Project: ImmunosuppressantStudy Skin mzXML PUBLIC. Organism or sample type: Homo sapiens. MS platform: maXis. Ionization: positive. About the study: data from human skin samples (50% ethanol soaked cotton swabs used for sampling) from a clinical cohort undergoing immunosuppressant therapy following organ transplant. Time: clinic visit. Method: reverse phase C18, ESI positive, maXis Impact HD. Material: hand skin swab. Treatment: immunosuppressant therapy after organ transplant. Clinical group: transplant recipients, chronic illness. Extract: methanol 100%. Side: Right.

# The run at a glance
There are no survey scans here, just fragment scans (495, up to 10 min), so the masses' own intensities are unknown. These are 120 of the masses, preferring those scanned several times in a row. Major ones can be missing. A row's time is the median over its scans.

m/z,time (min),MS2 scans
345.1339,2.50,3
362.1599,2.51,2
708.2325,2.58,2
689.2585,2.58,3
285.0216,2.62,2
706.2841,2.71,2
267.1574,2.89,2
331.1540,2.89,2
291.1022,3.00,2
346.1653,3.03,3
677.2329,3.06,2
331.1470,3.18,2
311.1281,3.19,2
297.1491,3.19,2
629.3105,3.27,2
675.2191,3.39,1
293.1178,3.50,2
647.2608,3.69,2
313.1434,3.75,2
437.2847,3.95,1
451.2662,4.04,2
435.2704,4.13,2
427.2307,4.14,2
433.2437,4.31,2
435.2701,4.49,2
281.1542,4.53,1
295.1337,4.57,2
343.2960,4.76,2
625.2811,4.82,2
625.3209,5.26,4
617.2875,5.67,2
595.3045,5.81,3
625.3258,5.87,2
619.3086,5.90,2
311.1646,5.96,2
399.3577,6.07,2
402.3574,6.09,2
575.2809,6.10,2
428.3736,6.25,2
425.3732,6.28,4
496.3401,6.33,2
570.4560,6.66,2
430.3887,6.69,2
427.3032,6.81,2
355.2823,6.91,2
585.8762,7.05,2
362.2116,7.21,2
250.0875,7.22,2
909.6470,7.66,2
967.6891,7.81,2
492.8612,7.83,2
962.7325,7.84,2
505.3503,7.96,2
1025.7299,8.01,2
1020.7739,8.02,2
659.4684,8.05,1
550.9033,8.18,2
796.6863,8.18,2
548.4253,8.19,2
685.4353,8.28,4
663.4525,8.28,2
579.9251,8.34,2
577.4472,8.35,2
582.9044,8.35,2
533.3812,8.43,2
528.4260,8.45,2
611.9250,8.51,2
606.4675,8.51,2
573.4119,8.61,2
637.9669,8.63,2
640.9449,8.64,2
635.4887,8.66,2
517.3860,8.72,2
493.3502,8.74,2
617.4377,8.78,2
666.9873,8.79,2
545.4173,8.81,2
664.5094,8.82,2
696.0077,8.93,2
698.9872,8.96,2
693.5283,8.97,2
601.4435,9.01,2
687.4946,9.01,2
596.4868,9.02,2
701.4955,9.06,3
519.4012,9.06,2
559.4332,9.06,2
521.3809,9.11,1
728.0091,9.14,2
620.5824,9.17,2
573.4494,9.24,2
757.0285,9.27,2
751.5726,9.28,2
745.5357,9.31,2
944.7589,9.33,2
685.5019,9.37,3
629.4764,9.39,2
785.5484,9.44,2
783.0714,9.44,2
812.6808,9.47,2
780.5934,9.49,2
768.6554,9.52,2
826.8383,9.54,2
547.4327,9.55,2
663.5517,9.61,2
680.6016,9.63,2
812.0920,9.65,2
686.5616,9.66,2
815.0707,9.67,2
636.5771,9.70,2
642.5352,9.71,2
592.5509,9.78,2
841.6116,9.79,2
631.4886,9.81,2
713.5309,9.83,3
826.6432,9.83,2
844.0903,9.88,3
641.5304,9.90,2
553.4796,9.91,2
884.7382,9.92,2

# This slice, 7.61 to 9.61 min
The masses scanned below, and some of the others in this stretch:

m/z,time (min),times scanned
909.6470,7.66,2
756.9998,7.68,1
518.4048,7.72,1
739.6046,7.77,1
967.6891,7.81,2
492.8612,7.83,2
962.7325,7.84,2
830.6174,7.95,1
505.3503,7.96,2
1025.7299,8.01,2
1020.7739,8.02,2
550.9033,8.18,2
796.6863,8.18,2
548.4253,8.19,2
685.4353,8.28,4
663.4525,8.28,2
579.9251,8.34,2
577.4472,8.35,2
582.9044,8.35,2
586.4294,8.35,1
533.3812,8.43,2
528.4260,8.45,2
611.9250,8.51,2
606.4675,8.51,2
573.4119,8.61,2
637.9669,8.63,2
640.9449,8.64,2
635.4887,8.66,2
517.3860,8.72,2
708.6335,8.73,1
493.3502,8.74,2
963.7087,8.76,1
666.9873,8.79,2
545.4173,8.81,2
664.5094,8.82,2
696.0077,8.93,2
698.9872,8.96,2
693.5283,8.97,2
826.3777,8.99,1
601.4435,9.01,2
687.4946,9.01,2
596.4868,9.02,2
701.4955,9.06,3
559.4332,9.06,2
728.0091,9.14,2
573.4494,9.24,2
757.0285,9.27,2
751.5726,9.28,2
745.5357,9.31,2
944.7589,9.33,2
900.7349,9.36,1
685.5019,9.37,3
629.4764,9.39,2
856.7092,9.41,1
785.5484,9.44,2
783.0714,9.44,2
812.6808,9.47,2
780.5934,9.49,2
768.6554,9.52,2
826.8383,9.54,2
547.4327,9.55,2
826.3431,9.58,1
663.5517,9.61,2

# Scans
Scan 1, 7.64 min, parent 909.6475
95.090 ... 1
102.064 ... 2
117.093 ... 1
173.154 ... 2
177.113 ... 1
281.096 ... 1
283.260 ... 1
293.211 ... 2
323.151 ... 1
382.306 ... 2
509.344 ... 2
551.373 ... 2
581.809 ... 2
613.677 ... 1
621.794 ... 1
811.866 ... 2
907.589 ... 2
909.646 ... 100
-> Best ion formula, uncertain: C46H94NaO15+. Another ion of the same compound would help confirm this.

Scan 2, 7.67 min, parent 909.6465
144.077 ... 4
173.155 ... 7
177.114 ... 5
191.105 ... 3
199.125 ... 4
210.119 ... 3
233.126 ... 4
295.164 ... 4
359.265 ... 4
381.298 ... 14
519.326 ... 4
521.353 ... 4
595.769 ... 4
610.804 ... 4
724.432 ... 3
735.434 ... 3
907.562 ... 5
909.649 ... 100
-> Best ion formula, uncertain: C46H94NaO15+. Another ion of the same compound would help confirm this.

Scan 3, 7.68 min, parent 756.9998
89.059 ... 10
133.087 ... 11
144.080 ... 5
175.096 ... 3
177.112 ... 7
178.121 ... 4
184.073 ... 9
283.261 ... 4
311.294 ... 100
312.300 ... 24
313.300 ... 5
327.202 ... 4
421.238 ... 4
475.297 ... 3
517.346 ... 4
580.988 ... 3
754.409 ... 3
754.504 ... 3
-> Low-mass fragments fit 144.080 C10H10N+, 89.059 C4H9O2+. No formula scored well. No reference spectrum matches.

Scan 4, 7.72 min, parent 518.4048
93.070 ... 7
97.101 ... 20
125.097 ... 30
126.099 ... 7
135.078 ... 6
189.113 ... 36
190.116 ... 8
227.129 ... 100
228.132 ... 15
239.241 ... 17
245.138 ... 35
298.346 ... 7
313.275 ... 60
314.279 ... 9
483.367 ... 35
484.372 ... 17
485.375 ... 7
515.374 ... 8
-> Best ion formula, uncertain: C28H56NO7+.
Assigned peaks: 483.367: C28H51O6+ (H2O + NH3 lost); 313.275: C19H37O3+; 298.346: C20H44N+; 245.138: C12H21O5+; 227.129: C12H19O4+; 189.113: C9H17O4+; 125.097: C8H13O+; 97.101: C7H13+; 93.070: C7H9+

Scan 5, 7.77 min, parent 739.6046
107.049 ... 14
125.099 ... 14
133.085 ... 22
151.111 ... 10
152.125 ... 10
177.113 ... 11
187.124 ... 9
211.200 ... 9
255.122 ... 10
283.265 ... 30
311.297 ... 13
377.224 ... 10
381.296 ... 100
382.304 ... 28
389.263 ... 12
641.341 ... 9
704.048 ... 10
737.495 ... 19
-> Best ion formula, uncertain: C42H84NaO8+. This spectrum alone may not be enough to confirm it. Confidence 0.64.
Assigned peaks: 381.296: C21H42NaO4+; 107.049: C7H7O+

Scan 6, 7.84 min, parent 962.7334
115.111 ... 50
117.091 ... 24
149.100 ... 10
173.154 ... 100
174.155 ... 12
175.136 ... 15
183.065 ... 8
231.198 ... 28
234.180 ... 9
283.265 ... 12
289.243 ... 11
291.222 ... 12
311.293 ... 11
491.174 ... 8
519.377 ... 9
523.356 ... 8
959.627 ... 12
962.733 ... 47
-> No formula scored well. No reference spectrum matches.

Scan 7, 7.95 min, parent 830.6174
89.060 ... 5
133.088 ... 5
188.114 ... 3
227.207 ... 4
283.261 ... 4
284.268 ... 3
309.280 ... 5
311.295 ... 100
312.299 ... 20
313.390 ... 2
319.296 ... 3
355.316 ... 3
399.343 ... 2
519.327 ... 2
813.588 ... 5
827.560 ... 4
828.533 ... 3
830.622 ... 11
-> Likely formula C42H84O14 ([M+NH4]+, ion C42H88NO14+). Confidence 0.89. Class: Fatty Acyls. A better scan would help confirm this.
Possible structures for C42H84O14 [M+NH4]+ (probability): CCCCCCCCCCCCCCCCCC(=O)OCCOCCOCCOCCOCCOCCOCCOCCOCCOCCOCCOCCO: 0.40; CC(CCC(C(=O)OCCOCCOCCOCCOCCOCCOCCOCCOCCOCCOCCOCCO)C(C)CC(C)(C)C)CC(C)(C)C: 0.03; something else: 0.57
Assigned peaks: 830.622: precursor; 311.295: C20H39O2+; 309.280: C20H37O2+; 89.060: C4H9O2+

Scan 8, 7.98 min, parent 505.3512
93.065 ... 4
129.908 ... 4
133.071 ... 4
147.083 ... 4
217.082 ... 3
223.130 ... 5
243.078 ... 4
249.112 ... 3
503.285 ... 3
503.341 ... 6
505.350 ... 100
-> Best ion formula, uncertain: C28H50NaO6+. A better scan would help confirm this.

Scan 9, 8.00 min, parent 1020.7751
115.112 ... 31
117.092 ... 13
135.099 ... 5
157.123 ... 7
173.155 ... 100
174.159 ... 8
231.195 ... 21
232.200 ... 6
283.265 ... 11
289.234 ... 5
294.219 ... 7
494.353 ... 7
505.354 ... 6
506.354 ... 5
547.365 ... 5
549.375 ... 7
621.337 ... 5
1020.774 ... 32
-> Low-mass fragments fit 173.155 C10H21O2+, 157.123 C9H17O2+. No formula scored well. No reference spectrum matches.

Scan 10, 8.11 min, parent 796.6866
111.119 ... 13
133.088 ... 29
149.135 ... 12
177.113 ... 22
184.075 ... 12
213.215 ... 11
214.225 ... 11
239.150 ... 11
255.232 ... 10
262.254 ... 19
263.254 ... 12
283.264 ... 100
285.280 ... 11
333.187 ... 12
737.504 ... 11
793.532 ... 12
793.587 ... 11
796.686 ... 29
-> No formula scored well. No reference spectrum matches.

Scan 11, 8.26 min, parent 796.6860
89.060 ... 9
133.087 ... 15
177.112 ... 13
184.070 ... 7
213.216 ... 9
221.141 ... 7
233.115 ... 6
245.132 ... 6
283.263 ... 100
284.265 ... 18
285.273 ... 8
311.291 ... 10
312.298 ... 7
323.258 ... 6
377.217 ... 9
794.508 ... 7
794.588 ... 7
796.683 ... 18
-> Low-mass fragments fit 133.087 C6H13O3+, 89.060 C4H9O2+. No formula scored well. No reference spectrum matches.

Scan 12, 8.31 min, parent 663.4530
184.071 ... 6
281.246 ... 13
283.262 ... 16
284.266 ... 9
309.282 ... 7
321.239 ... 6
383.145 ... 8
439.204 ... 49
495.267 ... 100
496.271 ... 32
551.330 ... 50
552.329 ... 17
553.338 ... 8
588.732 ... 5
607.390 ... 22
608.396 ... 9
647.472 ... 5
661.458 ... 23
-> Level 3: C42H63O4P | [M+H]+ | Tris(2,4-di-tert-butylphenyl)phosphate or isomer | CC(C)(C)c1ccc(OP(=O)(Oc2ccc(C(C)(C)C)cc2C(C)(C)C)Oc2ccc(C(C)(C)C)cc2C(C)(C)C)c(C(C)(C)C)c1.
Assigned peaks: 607.390: C38H56O4P+ (C4H8 lost); 551.330: C34H48O4P+ (C8H16 lost); 495.267: C30H40O4P+ (C12H24 lost); 439.204: C26H32O4P+

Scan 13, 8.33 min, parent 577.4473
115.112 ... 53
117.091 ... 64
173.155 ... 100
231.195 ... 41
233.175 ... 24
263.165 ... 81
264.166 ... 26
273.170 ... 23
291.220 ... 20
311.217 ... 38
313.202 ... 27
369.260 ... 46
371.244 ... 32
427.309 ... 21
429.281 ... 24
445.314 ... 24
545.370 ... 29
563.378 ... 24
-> Best ion formula, uncertain: C35H61O6+.

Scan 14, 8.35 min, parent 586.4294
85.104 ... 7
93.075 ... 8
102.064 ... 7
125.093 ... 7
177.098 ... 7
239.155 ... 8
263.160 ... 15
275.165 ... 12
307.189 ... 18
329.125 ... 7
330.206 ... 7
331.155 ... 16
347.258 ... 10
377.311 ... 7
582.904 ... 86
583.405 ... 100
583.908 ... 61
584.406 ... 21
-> No formula scored well. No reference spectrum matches.

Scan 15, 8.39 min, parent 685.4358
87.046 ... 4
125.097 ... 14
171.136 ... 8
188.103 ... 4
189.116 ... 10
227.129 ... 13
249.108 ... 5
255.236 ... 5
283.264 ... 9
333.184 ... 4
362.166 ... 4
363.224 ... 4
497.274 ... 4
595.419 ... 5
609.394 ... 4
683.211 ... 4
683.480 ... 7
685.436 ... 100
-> Elutes with scan 12, and together they fit one molecule, C42H63O4P, as [M+H]+ there and [M+Na]+ here. That would make the ion C42H63NaO4P+.

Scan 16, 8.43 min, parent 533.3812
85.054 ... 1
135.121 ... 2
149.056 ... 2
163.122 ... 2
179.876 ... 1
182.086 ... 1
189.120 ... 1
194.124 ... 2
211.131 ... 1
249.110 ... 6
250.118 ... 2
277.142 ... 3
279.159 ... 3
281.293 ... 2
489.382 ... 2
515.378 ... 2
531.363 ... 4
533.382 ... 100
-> The ion is C30H54NaO6+. Another ion of the same compound would help confirm this.

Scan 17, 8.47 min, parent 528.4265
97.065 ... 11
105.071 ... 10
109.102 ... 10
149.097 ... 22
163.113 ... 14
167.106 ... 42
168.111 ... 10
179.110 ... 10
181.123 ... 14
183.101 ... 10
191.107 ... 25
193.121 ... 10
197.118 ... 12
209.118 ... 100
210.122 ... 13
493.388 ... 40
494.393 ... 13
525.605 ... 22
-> Likely formula C30H54O6 ([M+NH4]+, ion C30H58NO6+). Confidence 0.76.
Assigned peaks: 493.388: C30H53O5+ (H2O + NH3 lost); 209.118: C12H17O3+; 197.118: C11H17O3+; 191.107: C12H15O2+; 183.101: C10H15O3+; 181.123: C11H17O2+; 167.106: C10H15O2+; 149.097: C10H13O+; 97.065: C6H9O+

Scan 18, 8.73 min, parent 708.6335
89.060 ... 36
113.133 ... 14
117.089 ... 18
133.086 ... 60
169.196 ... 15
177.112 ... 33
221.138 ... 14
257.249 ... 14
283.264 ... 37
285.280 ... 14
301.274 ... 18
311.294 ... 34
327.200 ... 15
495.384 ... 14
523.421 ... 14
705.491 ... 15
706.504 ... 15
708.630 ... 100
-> Likely formula C40H82O8 ([M+NH4]+, ion C40H86NO8+). Confidence 0.91.
Possible structures for C40H82O8 [M+NH4]+ (probability): CCCCCCCCCCCCCCOCCOCCOCCOCCOCCOCCOCCOCCCCCCCCCCCC (in silico): 0.15; something else: 0.85
Assigned peaks: 708.630: precursor; 523.421: C28H59O8+ (C12H27N lost); 327.200: C14H31O8+; 311.294: C20H39O2+; 301.274: C18H37O3+; 285.280: C18H37O2+; 283.264: C18H35O2+; 257.249: C16H33O2+; 169.196: C12H25+; 113.133: C8H17+

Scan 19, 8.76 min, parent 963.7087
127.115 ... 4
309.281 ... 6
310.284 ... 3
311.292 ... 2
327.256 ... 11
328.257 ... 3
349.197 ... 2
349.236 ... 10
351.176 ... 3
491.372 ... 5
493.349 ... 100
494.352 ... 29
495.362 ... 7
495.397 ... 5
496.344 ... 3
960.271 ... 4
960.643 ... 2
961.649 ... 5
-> The ion is C54H100NaO12+. Confidence 0.99. Class: Glycerolipids.
Assigned peaks: 309.281: C20H37O2+

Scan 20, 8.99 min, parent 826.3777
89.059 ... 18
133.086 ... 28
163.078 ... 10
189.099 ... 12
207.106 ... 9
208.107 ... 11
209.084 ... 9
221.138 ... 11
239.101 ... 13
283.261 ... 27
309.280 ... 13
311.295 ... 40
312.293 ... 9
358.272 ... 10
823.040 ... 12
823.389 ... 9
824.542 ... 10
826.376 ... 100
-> Low-mass fragments fit 133.086 C6H13O3+, 89.059 C4H9O2+. Commonly read as 133.086 (polyethylene glycol unit), 89.059 (polyethylene glycol unit), though other structures fit. No formula scored well. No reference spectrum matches.

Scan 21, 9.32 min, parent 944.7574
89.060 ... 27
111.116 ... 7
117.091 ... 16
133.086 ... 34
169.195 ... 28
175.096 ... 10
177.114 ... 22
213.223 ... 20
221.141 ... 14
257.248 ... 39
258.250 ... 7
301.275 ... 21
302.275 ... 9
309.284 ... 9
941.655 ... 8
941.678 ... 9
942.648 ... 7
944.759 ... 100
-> Low-mass fragments fit 169.195 C12H25+, 111.116 C8H15+, 89.060 C4H9O2+. Commonly read as 89.060 (polyethylene glycol unit), though other structures fit. No formula scored well. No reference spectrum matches.

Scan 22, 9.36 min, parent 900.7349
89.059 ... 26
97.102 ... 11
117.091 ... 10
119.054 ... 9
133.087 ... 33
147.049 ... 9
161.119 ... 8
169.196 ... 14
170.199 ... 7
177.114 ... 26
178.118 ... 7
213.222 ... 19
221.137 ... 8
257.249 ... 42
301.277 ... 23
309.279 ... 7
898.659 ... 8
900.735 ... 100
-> Low-mass fragments fit 169.196 C12H25+, 133.087 C6H13O3+, 97.102 C7H13+, 89.059 C4H9O2+. Commonly read as 133.087 (polyethylene glycol unit), 89.059 (polyethylene glycol unit), though other structures fit. No formula scored well. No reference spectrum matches.

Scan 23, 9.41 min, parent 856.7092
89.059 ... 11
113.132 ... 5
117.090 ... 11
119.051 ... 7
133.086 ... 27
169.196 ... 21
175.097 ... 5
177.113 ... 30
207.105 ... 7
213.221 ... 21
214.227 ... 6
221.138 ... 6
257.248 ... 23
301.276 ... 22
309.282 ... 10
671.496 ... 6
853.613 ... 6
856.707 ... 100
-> The ion is C46H98NO12+. Confidence 0.90.
Assigned peaks: 856.707: precursor; 671.496: C34H71O12+ (C12H27N lost); 301.276: C21H35N+•; 257.248: C16H33O2+; 213.221: C14H29O+; 207.105: C15H13N+•; 175.097: C8H15O4+; 169.196: C12H25+; 117.090: C6H13O2+; 113.132: C8H17+

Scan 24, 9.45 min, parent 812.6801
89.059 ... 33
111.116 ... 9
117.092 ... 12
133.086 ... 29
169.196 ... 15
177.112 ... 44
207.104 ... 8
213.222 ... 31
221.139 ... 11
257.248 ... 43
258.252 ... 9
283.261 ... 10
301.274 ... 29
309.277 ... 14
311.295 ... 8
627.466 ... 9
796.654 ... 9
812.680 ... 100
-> The ion is C44H94NO11+. Confidence 0.92.
Assigned peaks: 812.680: precursor; 796.654: C43H90NO11+ (CH4 lost); 627.466: C32H67O11+ (C12H27N lost); 311.295: C20H39O2+; 309.277: C20H37O2+; 301.274: C18H37O3+; 257.248: C16H33O2+; 213.222: C14H29O+; 207.104: C15H13N+•; 169.196: C12H25+; 117.092: C6H13O2+

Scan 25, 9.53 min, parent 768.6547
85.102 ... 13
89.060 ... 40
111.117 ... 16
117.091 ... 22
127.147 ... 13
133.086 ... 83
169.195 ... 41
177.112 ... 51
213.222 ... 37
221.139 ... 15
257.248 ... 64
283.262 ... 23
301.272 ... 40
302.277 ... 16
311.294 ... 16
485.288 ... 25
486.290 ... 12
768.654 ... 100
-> Likely formula C42H86O10 ([M+NH4]+, ion C42H90NO10+). Confidence 0.93.
Possible structures for C42H86O10 [M+NH4]+ (probability): CCCCCCCCCCCCOCCOCCOCCOCCOCCOCCOCCOCCOCCOCCCCCCCCCCCC: 0.48; CCCCCCCCCCCCCCCCCCCCCCCCOCCOCCOCCOCCOCCOCCOCCOCCOCCO: 0.05; something else: 0.47
Assigned peaks: 768.654: precursor; 311.294: C20H39O2+; 301.272: C18H37O3+; 283.262: C18H35O2+; 257.248: C16H33O2+; 213.222: C14H29O+; 169.195: C12H25+; 127.147: C9H19+; 117.091: C6H13O2+; 111.117: C8H15+; 85.102: C6H13+

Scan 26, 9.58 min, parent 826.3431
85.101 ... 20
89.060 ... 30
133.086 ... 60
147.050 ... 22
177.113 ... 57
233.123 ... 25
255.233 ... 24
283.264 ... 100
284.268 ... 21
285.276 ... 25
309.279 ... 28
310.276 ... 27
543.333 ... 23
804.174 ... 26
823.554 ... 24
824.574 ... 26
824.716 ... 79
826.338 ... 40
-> Low-mass fragments fit 89.060 C4H9O2+, 85.101 C6H13+. Commonly read as 89.060 (polyethylene glycol unit), though other structures fit. No formula scored well. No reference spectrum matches.

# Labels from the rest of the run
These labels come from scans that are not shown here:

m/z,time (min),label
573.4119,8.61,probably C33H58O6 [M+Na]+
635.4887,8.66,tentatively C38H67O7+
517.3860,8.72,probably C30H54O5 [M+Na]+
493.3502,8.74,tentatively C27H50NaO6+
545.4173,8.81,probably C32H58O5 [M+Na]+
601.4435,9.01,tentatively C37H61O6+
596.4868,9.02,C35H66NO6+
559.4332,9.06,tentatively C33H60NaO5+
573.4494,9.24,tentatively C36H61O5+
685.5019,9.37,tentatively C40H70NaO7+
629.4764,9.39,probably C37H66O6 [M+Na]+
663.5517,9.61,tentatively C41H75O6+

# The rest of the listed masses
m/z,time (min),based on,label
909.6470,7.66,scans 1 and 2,tentatively C46H94NaO15+
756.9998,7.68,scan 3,unknown
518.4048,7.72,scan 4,tentatively C28H56NO7+
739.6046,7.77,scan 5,tentatively C42H84NaO8+
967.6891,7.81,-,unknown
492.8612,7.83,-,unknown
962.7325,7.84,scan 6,unknown
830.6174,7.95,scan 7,probably C42H84O14 [M+NH4]+
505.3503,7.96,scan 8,tentatively C28H50NaO6+
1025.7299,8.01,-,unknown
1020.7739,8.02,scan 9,unknown
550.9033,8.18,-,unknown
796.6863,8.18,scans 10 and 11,unknown
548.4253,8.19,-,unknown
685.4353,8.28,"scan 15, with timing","probably [M+Na]+ of the molecule that gives 663.4525 (tentatively Tris(2,4-di-tert-butylphenyl)phosphate or an isomer), usually a lab contaminant"
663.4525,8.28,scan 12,"tentatively Tris(2,4-di-tert-butylphenyl)phosphate or an isomer, C42H63O4P [M+H]+, usually a lab contaminant"
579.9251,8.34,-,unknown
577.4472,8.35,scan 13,tentatively C35H61O6+
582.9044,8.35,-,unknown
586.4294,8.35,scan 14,unknown
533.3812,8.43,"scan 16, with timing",probably [M+Na]+ of the molecule that gives 528.4260 (C30H54O6)
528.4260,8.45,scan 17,probably C30H54O6 [M+NH4]+
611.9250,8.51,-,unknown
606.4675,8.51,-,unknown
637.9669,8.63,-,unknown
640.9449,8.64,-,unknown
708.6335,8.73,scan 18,probably C40H82O8 [M+NH4]+
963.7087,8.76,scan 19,C54H100NaO12+
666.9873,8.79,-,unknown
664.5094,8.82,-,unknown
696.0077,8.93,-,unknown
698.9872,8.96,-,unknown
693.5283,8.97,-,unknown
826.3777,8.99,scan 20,unknown
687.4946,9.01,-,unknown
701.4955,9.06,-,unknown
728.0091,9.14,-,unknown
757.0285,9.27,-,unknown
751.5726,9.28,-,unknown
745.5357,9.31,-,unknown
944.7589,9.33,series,"likely a PEG-type polymer or detergent, one of a series with steps of C2H4O"
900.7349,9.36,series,"likely a PEG-type polymer or detergent, one of a series with steps of C2H4O"
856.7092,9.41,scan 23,"C46H98NO12+, in a PEG-type series, so probably a contaminant"
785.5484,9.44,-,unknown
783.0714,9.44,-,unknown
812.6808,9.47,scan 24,"C44H94NO11+, in a PEG-type series, so probably a contaminant"
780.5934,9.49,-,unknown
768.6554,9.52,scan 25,"probably C42H86O10 [M+NH4]+, in a PEG-type series, so probably a contaminant"
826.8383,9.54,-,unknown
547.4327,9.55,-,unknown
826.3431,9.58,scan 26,unknown

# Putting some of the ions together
- At 8.28 min, 2 masses probably come from one molecule, tentatively Tris(2,4-di-tert-butylphenyl)phosphate or an isomer (C42H63O4P), usually a lab contaminant: 663.4525 [M+H]+ and 685.4353 [M+Na]+.
- At 8.45 min, 2 masses probably come from one molecule, C30H54O6: 528.4260 [M+NH4]+ and 533.3812 [M+Na]+.